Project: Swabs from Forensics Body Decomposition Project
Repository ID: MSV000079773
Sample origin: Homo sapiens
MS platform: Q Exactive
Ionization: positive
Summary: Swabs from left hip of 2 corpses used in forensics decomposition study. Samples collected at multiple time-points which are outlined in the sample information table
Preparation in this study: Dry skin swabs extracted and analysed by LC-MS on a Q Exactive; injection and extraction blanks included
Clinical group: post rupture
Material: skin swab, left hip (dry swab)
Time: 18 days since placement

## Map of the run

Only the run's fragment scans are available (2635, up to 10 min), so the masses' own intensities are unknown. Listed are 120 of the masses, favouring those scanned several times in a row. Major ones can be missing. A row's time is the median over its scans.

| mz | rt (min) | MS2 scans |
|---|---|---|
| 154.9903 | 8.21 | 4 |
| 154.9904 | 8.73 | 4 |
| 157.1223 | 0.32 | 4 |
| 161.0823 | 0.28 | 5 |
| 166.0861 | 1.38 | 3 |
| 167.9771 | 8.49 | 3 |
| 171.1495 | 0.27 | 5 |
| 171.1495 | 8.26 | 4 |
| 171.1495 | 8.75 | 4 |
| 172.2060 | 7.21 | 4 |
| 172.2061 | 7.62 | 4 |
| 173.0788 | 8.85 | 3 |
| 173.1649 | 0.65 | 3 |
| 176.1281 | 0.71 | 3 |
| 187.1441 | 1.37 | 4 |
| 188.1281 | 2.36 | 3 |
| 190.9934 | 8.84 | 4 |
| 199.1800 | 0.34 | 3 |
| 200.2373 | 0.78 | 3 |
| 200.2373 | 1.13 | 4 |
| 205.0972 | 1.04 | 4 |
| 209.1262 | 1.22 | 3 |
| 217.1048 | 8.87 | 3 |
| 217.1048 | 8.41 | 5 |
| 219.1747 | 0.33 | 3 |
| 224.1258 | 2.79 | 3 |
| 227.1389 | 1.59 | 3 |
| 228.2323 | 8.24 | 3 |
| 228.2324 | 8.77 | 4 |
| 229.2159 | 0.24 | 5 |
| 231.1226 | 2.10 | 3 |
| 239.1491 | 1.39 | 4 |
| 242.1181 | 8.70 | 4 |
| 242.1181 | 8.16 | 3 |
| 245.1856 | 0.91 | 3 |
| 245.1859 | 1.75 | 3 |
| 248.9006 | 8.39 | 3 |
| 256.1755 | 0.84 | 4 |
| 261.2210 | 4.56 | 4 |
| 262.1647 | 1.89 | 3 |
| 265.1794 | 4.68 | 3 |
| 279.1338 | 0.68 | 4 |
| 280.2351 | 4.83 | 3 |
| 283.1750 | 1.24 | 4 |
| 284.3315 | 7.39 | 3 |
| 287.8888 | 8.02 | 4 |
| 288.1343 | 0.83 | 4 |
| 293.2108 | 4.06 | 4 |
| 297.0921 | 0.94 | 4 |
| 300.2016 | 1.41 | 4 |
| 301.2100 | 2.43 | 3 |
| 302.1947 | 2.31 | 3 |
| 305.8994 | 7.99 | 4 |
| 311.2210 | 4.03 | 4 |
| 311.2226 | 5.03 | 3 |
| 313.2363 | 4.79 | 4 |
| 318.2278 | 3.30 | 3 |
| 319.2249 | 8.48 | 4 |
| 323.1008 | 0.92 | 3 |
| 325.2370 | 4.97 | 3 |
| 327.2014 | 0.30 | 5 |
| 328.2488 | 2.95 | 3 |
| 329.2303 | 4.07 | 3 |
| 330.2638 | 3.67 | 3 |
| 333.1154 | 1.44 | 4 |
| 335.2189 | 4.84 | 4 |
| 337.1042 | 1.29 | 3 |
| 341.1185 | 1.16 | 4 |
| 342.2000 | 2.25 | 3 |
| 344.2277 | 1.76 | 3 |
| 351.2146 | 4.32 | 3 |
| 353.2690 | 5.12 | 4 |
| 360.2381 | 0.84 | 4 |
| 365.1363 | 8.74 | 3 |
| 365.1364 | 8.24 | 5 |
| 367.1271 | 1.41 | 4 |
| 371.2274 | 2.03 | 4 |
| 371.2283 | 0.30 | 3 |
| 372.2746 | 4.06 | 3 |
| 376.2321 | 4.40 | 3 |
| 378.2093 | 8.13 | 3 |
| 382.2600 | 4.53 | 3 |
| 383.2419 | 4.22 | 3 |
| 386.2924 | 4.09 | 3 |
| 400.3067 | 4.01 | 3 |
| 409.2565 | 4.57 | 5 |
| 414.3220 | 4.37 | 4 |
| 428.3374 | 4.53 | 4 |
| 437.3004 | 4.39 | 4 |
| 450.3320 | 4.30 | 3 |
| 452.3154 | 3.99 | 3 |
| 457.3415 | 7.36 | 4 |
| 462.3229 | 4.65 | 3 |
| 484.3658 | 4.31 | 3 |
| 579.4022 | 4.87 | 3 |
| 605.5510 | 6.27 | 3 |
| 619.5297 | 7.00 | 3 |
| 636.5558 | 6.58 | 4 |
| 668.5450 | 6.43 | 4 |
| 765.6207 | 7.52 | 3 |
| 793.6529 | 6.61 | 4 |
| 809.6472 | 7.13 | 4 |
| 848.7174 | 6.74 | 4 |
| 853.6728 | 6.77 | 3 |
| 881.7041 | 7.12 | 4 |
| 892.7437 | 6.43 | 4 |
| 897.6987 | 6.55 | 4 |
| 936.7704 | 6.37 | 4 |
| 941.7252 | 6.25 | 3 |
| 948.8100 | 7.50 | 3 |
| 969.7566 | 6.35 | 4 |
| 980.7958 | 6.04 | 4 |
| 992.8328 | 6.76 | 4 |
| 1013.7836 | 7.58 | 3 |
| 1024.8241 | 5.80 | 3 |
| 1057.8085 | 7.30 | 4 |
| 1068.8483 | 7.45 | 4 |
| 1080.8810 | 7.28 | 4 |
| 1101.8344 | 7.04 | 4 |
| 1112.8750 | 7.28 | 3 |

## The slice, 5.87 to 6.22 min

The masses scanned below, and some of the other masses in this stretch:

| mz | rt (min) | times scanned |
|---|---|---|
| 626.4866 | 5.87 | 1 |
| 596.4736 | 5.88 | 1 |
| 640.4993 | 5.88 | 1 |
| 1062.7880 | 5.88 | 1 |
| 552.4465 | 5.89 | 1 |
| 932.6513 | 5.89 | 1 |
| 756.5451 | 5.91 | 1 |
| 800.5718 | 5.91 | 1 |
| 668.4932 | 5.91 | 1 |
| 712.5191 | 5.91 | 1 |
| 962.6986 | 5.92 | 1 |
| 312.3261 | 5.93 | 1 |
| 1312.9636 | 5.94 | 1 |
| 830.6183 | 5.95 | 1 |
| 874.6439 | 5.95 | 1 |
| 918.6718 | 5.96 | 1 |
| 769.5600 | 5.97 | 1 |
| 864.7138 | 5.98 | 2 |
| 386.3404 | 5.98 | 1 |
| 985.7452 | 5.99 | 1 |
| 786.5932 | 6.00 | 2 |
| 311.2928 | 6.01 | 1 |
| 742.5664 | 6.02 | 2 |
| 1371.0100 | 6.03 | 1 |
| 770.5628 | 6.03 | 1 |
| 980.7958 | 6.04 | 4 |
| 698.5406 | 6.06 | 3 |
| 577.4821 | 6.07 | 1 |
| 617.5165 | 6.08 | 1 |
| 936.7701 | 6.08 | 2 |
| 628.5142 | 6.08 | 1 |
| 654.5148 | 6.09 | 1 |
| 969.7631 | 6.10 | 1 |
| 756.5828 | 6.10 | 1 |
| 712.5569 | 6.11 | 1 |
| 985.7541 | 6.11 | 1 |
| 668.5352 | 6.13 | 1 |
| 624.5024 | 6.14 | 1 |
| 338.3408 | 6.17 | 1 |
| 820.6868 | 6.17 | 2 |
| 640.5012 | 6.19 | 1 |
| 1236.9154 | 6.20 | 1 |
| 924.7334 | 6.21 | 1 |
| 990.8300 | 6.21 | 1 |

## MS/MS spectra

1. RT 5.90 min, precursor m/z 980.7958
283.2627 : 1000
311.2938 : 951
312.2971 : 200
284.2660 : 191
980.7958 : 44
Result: [M+NH4]+ of C54H106O13; a weak lead is CCCCCCCCCCCCCCCCCC(=O)OCCOCCOCCOCCOCCOCCOCCOCCOCCOCCOC(=O)CCCCCCCCCCCCCCC or something close to it. Likely class: Glycerolipids.
Peak formulas, by exact mass: 283.2627: C18H35O2+ | 311.2938: C20H39O2+ | 980.7958: C54H110NO13+ precursor

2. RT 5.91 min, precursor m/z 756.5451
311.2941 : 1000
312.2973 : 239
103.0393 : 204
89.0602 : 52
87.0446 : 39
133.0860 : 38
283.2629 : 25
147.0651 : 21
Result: Likely CCCCCCCCCCCCCCCCCC(=O)OCCOCCOCCOCCOCCOCCOCCOCCOCCOCC(=O)O or a close isomer (C38H74O13, [M+NH4]+). Likely class: Carboxylic acids and derivatives.
Peak formulas, by exact mass: 89.0602: C4H9O2+ | 103.0393: C4H7O3+ | 311.2941: C20H39O2+

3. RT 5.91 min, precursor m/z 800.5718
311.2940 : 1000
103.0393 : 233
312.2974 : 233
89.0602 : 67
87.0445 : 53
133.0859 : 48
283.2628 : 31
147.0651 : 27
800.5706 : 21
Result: Likely CCCCCCCCCCCCCCCCCC(=O)OCCOCCOCCOCCOCCOCCOCCOCCOCCOCCOCC(=O)O or a close isomer (C40H78O14, [M+NH4]+).
Peak formulas, by exact mass: 87.0445: C4H7O2+ | 89.0602: C4H9O2+ | 103.0393: C4H7O3+ | 133.0859: C6H13O3+ | 311.2940: C20H39O2+ | 800.5706: C40H82NO14+ precursor

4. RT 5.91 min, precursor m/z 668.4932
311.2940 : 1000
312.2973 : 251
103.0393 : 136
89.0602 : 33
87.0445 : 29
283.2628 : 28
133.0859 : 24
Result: Likely CCCCCCCCCCCCCCCCCC(=O)OCCOCCOCCOCCOCCOCCOCCOCC(=O)O or a close isomer (C34H66O11, [M+NH4]+). Likely class: Carboxylic acids and derivatives.
Peak formulas, by exact mass: 103.0393: C4H7O3+ | 311.2940: C20H39O2+

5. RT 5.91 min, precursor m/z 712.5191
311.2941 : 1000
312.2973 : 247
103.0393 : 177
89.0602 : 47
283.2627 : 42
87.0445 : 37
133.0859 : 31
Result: Likely CCCCCCCCCCCCCCCCCC(=O)OCCOCCOCCOCCOCCOCCOCCOCCOCC(=O)O or a close isomer (C36H70O12, [M+NH4]+).
Peak formulas, by exact mass: 89.0602: C4H9O2+ | 103.0393: C4H7O3+ | 283.2627: C18H35O2+ | 311.2941: C20H39O2+

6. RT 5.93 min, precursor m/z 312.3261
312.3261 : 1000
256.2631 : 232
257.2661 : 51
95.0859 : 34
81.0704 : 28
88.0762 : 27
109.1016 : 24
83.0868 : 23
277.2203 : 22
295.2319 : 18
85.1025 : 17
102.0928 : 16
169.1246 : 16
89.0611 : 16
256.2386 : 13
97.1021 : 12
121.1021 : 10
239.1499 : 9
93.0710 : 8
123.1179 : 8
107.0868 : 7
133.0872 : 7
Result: C20H42NO+; most likely C20H41NO as [M+H]+. No structure assigned. A better scan would help confirm this.
Peak formulas, by exact mass: 81.0704: C6H9+ | 88.0762: C4H10NO+ | 95.0859: C7H11+ | 97.1021: C7H13+ | 109.1016: C8H13+ | 256.2631: C16H34NO+ loss of C4H8 | 312.3261: C20H42NO+ precursor
Chance of each structure for C20H41NO [M+H]+: N-butylhexadecanamide, CCCCCCCCCCCCCCCC(=O)NCCCC (15%) | Palmitamide, N-isobutyl-, CCCCCCCCCCCCCCCC(=O)NCC(C)C (8%) | other (77%)

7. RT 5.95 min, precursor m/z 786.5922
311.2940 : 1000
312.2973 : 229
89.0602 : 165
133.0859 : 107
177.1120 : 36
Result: [M+NH4]+ of C40H80O13; a weak lead is CCCCCCCCCCCCCCCCCC(=O)OCCOCCOCCOCCOCCOCCOCCOCCOCCOCCOCCO or something close to it.
Peak formulas, by exact mass: 89.0602: C4H9O2+ | 133.0859: C6H13O3+ | 311.2940: C20H39O2+

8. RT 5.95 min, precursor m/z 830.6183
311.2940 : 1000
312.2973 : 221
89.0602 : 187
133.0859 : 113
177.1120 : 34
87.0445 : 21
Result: Likely CCCCCCCCCCCCCCCCCC(=O)OCCOCCOCCOCCOCCOCCOCCOCCOCCOCCOCCOCCO or a close isomer (C42H84O14, [M+NH4]+).
Peak formulas, by exact mass: 89.0602: C4H9O2+ | 133.0859: C6H13O3+ | 311.2940: C20H39O2+

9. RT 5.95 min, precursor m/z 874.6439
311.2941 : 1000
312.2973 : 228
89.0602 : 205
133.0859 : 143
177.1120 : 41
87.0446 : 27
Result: C44H92NO15+; most likely C44H88O15 as [M+NH4]+. No structure assigned.
Peak formulas, by exact mass: 89.0602: C4H9O2+ | 133.0859: C6H13O3+ | 177.1120: C8H17O4+ | 311.2941: C20H39O2+
Chance of each structure for C44H88O15 [M+NH4]+: CCCCCCCCCCCCCCCCCC(=O)OCCOCCOCCOCCOCCOCCOCCOCCOCCOCCOCCOCCOCCO (in silico) (22%) | other (78%)

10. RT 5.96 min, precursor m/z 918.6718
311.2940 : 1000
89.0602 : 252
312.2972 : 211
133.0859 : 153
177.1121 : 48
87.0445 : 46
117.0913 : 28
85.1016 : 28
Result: Likely CCCCCCCCCCCCCCCCCC(=O)OCCOCCOCCOCCOCCOCCOCCOCCOCCOCCOCCOCCOCCOCCO or a close isomer (C46H92O16, [M+NH4]+).
Peak formulas, by exact mass: 87.0445: C4H7O2+ | 89.0602: C4H9O2+ | 133.0859: C6H13O3+ | 177.1121: C8H17O4+ | 311.2940: C20H39O2+

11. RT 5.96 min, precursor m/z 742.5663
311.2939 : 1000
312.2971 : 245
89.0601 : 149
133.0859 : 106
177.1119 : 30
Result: [M+NH4]+ of C38H76O12; a weak lead is CCCCCCCCCCCCCCCCCC(=O)OCCOCCOCCOCCOCCOCCOCCOCCOCCOCCO or something close to it.
Peak formulas, by exact mass: 89.0601: C4H9O2+ | 133.0859: C6H13O3+ | 311.2939: C20H39O2+

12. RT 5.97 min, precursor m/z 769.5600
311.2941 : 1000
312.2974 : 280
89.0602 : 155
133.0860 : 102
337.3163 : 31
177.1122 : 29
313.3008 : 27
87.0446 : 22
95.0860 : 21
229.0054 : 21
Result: Fragments with one fitting formula: 133.0860 C6H13O3+, 89.0602 C4H9O2+.

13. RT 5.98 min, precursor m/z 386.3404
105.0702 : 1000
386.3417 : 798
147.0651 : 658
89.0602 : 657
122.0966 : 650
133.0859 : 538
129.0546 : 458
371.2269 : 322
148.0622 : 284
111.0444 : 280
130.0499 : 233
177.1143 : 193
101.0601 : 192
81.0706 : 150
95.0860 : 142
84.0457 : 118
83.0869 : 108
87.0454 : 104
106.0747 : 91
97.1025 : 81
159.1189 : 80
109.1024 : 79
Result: C26H44NO+; most likely C26H43NO as [M+H]+. No structure assigned. Some main peaks are unassigned, so the spectrum may be mixed.

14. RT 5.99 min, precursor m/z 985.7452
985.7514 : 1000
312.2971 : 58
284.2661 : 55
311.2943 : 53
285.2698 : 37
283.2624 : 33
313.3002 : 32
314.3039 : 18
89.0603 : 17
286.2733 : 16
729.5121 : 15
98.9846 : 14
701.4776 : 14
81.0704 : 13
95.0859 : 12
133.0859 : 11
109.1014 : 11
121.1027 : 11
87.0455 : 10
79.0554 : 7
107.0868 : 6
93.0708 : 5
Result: Fragments with one fitting formula: 109.1014 C8H13+, 95.0859 C7H11+, 89.0603 C4H9O2+, 81.0704 C6H9+.

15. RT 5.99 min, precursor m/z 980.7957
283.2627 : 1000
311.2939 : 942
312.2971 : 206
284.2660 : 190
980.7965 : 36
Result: [M+NH4]+ of C54H106O13; a weak lead is CCCCCCCCCCCCCCCCCC(=O)OCCOCCOCCOCCOCCOCCOCCOCCOCCOCCOC(=O)CCCCCCCCCCCCCCC or something close to it. Likely class: Glycerolipids.
Peak formulas, by exact mass: 283.2627: C18H35O2+ | 311.2939: C20H39O2+ | 980.7965: C54H110NO13+ precursor

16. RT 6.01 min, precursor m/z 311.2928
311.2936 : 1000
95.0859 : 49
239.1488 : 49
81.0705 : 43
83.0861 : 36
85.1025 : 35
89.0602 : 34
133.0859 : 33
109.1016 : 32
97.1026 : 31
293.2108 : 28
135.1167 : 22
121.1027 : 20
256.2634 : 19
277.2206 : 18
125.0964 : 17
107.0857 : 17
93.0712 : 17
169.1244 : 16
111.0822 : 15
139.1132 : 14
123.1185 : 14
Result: Best ion formula, uncertain: C20H39O2+.

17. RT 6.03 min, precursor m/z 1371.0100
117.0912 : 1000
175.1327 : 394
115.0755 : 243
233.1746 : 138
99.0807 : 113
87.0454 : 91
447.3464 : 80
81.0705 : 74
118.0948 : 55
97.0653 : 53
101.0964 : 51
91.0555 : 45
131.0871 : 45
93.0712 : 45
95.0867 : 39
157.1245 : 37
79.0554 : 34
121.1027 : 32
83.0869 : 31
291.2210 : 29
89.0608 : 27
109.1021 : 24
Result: [M+NH4]+ of C69H140O24, probably CC(O)COC(C)COC(C)COC(C)COC(C)COC(C)COC(C)COC(C)COC(C)COC(C)COC(C)COC(C)COC(C)COC(C)COC(C)COC(C)COC(C)COC(C)COC(C)COC(C)COC(C)COC(C)COC(C)CO.
Peak formulas, by exact mass: 81.0705: C6H9+ | 97.0653: C6H9O+ | 99.0807: C6H11O+ | 101.0964: C6H13O+ | 115.0755: C6H11O2+ | 117.0912: C6H13O2+ | 175.1327: C9H19O3+ | 233.1746: C12H25O4+ | 447.3464: C28H47O4+
Chance of each structure for C69H140O24 [M+NH4]+: CC(O)COC(C)COC(C)COC(C)COC(C)COC(C)COC(C)COC(C)COC(C)COC(C)COC(C)COC(C)COC(C)COC(C)COC(C)COC(C)COC(C)COC(C)COC(C)COC(C)COC(C)COC(C)COC(C)CO (71%) | other (29%)

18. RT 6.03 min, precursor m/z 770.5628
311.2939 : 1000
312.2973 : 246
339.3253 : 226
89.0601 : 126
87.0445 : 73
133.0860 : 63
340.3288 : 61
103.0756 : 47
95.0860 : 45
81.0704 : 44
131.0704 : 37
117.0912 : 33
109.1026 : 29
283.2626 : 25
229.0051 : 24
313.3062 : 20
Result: [M+NH4]+ of C39H76O13; a weak lead is CCCCCCCCCCCCCCCCCC(=O)OCCOCCOCCOCCOCCOCCOCCOCCOCCOCCC(=O)O or something close to it.
Peak formulas, by exact mass: 81.0704: C6H9+ | 87.0445: C4H7O2+ | 89.0601: C4H9O2+ | 95.0860: C7H11+ | 103.0756: C5H11O2+ | 133.0860: C6H13O3+ | 311.2939: C20H39O2+ | 339.3253: C22H43O2+

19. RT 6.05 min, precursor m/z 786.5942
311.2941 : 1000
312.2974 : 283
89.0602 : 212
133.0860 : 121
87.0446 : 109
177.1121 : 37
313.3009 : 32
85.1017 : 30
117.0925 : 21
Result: [M+NH4]+ of C40H80O13; a weak lead is CCCCCCCCCCCCCCCCCC(=O)OCCOCCOCCOCCOCCOCCOCCOCCOCCOCCOCCO or something close to it.
Peak formulas, by exact mass: 87.0446: C4H7O2+ | 89.0602: C4H9O2+ | 133.0860: C6H13O3+ | 311.2941: C20H39O2+

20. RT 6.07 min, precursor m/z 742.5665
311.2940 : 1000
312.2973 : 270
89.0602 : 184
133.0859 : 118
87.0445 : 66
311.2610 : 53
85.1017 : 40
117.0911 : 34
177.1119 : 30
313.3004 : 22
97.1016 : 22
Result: [M+NH4]+ of C38H76O12; a weak lead is CCCCCCCCCCCCCCCCCC(=O)OCCOCCOCCOCCOCCOCCOCCOCCOCCOCCO or something close to it. Likely class: Fatty Acyls.
Peak formulas, by exact mass: 85.1017: C6H13+ | 87.0445: C4H7O2+ | 89.0602: C4H9O2+ | 133.0859: C6H13O3+ | 311.2940: C20H39O2+

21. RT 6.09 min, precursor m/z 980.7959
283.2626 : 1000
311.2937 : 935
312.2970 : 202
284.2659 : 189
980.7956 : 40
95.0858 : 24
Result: [M+NH4]+ of C54H106O13; a weak lead is CCCCCCCCCCCCCCCCCC(=O)OCCOCCOCCOCCOCCOCCOCCOCCOCCOCCOC(=O)CCCCCCCCCCCCCCC or something close to it.
Peak formulas, by exact mass: 283.2626: C18H35O2+ | 311.2937: C20H39O2+ | 980.7956: C54H110NO13+ precursor

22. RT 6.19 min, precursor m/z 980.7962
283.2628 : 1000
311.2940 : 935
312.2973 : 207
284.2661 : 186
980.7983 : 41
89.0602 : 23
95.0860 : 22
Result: [M+NH4]+ of C54H106O13; a weak lead is CCCCCCCCCCCCCCCCCC(=O)OCCOCCOCCOCCOCCOCCOCCOCCOCCOCCOC(=O)CCCCCCCCCCCCCCC or something close to it. Likely class: Glycerolipids.
Peak formulas, by exact mass: 283.2628: C18H35O2+ | 311.2940: C20H39O2+ | 980.7983: C54H110NO13+ precursor

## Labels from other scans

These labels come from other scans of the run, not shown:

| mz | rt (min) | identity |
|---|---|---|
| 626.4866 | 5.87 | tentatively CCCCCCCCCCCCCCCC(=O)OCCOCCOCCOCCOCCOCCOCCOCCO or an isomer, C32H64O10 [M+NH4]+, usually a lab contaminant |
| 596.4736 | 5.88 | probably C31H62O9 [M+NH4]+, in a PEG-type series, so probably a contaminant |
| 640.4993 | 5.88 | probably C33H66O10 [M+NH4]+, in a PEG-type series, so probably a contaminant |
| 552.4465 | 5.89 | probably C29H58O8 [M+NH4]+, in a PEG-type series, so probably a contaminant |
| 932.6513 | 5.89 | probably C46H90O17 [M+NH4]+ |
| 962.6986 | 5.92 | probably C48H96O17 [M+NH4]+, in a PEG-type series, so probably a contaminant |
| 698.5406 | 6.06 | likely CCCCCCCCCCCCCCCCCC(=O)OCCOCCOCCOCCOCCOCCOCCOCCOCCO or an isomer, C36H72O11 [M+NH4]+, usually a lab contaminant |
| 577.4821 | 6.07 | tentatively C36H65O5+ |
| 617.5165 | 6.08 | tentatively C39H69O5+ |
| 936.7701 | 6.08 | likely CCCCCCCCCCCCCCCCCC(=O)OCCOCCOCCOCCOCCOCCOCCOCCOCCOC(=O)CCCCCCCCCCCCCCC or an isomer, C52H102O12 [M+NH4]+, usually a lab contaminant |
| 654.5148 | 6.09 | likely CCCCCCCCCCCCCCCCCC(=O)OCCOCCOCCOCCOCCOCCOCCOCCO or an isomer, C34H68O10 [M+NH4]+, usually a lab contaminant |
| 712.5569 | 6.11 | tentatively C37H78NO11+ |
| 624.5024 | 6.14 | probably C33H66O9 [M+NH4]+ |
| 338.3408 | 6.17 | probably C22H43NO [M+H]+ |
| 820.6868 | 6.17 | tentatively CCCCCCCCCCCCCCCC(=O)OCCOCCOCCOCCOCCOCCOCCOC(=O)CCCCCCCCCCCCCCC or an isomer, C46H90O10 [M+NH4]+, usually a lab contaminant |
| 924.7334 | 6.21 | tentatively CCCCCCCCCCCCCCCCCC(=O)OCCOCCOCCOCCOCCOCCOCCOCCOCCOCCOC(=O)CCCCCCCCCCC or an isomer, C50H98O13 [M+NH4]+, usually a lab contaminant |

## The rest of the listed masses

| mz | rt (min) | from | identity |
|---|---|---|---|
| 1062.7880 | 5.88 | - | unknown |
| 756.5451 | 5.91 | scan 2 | likely CCCCCCCCCCCCCCCCCC(=O)OCCOCCOCCOCCOCCOCCOCCOCCOCCOCC(=O)O or an isomer, C38H74O13 [M+NH4]+, usually a lab contaminant |
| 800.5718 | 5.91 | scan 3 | likely CCCCCCCCCCCCCCCCCC(=O)OCCOCCOCCOCCOCCOCCOCCOCCOCCOCCOCC(=O)O or an isomer, C40H78O14 [M+NH4]+, usually a lab contaminant |
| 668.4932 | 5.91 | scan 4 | likely CCCCCCCCCCCCCCCCCC(=O)OCCOCCOCCOCCOCCOCCOCCOCC(=O)O or an isomer, C34H66O11 [M+NH4]+, usually a lab contaminant |
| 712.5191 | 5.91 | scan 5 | likely CCCCCCCCCCCCCCCCCC(=O)OCCOCCOCCOCCOCCOCCOCCOCCOCC(=O)O or an isomer, C36H70O12 [M+NH4]+, usually a lab contaminant |
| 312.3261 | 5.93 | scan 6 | probably C20H41NO [M+H]+ |
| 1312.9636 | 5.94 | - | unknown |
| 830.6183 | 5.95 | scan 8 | likely CCCCCCCCCCCCCCCCCC(=O)OCCOCCOCCOCCOCCOCCOCCOCCOCCOCCOCCOCCO or an isomer, C42H84O14 [M+NH4]+, usually a lab contaminant |
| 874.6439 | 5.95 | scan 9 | probably C44H88O15 [M+NH4]+, in a PEG-type series, so probably a contaminant |
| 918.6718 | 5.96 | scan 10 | likely CCCCCCCCCCCCCCCCCC(=O)OCCOCCOCCOCCOCCOCCOCCOCCOCCOCCOCCOCCOCCOCCO or an isomer, C46H92O16 [M+NH4]+, usually a lab contaminant |
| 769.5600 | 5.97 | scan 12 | unknown |
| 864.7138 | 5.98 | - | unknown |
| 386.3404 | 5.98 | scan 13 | probably C26H43NO [M+H]+ (the spectrum may be mixed) |
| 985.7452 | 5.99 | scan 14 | unknown |
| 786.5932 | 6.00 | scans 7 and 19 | tentatively CCCCCCCCCCCCCCCCCC(=O)OCCOCCOCCOCCOCCOCCOCCOCCOCCOCCOCCO or an isomer, C40H80O13 [M+NH4]+, usually a lab contaminant |
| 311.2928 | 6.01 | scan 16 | tentatively C20H39O2+ |
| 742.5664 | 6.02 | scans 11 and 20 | tentatively CCCCCCCCCCCCCCCCCC(=O)OCCOCCOCCOCCOCCOCCOCCOCCOCCOCCO or an isomer, C38H76O12 [M+NH4]+, usually a lab contaminant |
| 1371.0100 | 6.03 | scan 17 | likely CC(O)COC(C)COC(C)COC(C)COC(C)COC(C)COC(C)COC(C)COC(C)COC(C)COC(C)COC(C)COC(C)COC(C)COC(C)COC(C)COC(C)COC(C)COC(C)COC(C)COC(C)COC(C)COC(C)CO, C69H140O24 [M+NH4]+, usually a lab contaminant |
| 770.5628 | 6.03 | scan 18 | tentatively CCCCCCCCCCCCCCCCCC(=O)OCCOCCOCCOCCOCCOCCOCCOCCOCCOCCC(=O)O or an isomer, C39H76O13 [M+NH4]+, usually a lab contaminant |
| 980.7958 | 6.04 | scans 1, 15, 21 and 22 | tentatively CCCCCCCCCCCCCCCCCC(=O)OCCOCCOCCOCCOCCOCCOCCOCCOCCOCCOC(=O)CCCCCCCCCCCCCCC or an isomer, C54H106O13 [M+NH4]+, usually a lab contaminant |
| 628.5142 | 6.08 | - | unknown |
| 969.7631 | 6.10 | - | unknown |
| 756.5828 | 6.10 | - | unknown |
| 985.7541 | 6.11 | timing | probably [M+Na]+ of the molecule that gives 980.7958 (C54H106O13), usually a lab contaminant |
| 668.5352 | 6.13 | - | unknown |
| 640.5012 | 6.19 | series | probably an ethoxylated polymer, one of a series with steps of C2H4O |
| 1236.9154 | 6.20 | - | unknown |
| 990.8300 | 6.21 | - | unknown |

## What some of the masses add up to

- At 6.04 min, 2 masses probably come from one molecule, tentatively CCCCCCCCCCCCCCCCCC(=O)OCCOCCOCCOCCOCCOCCOCCOCCOCCOCCOC(=O)CCCCCCCCCCCCCCC or an isomer (C54H106O13), usually a lab contaminant: 980.7958 [M+NH4]+ and 985.7541 [M+Na]+.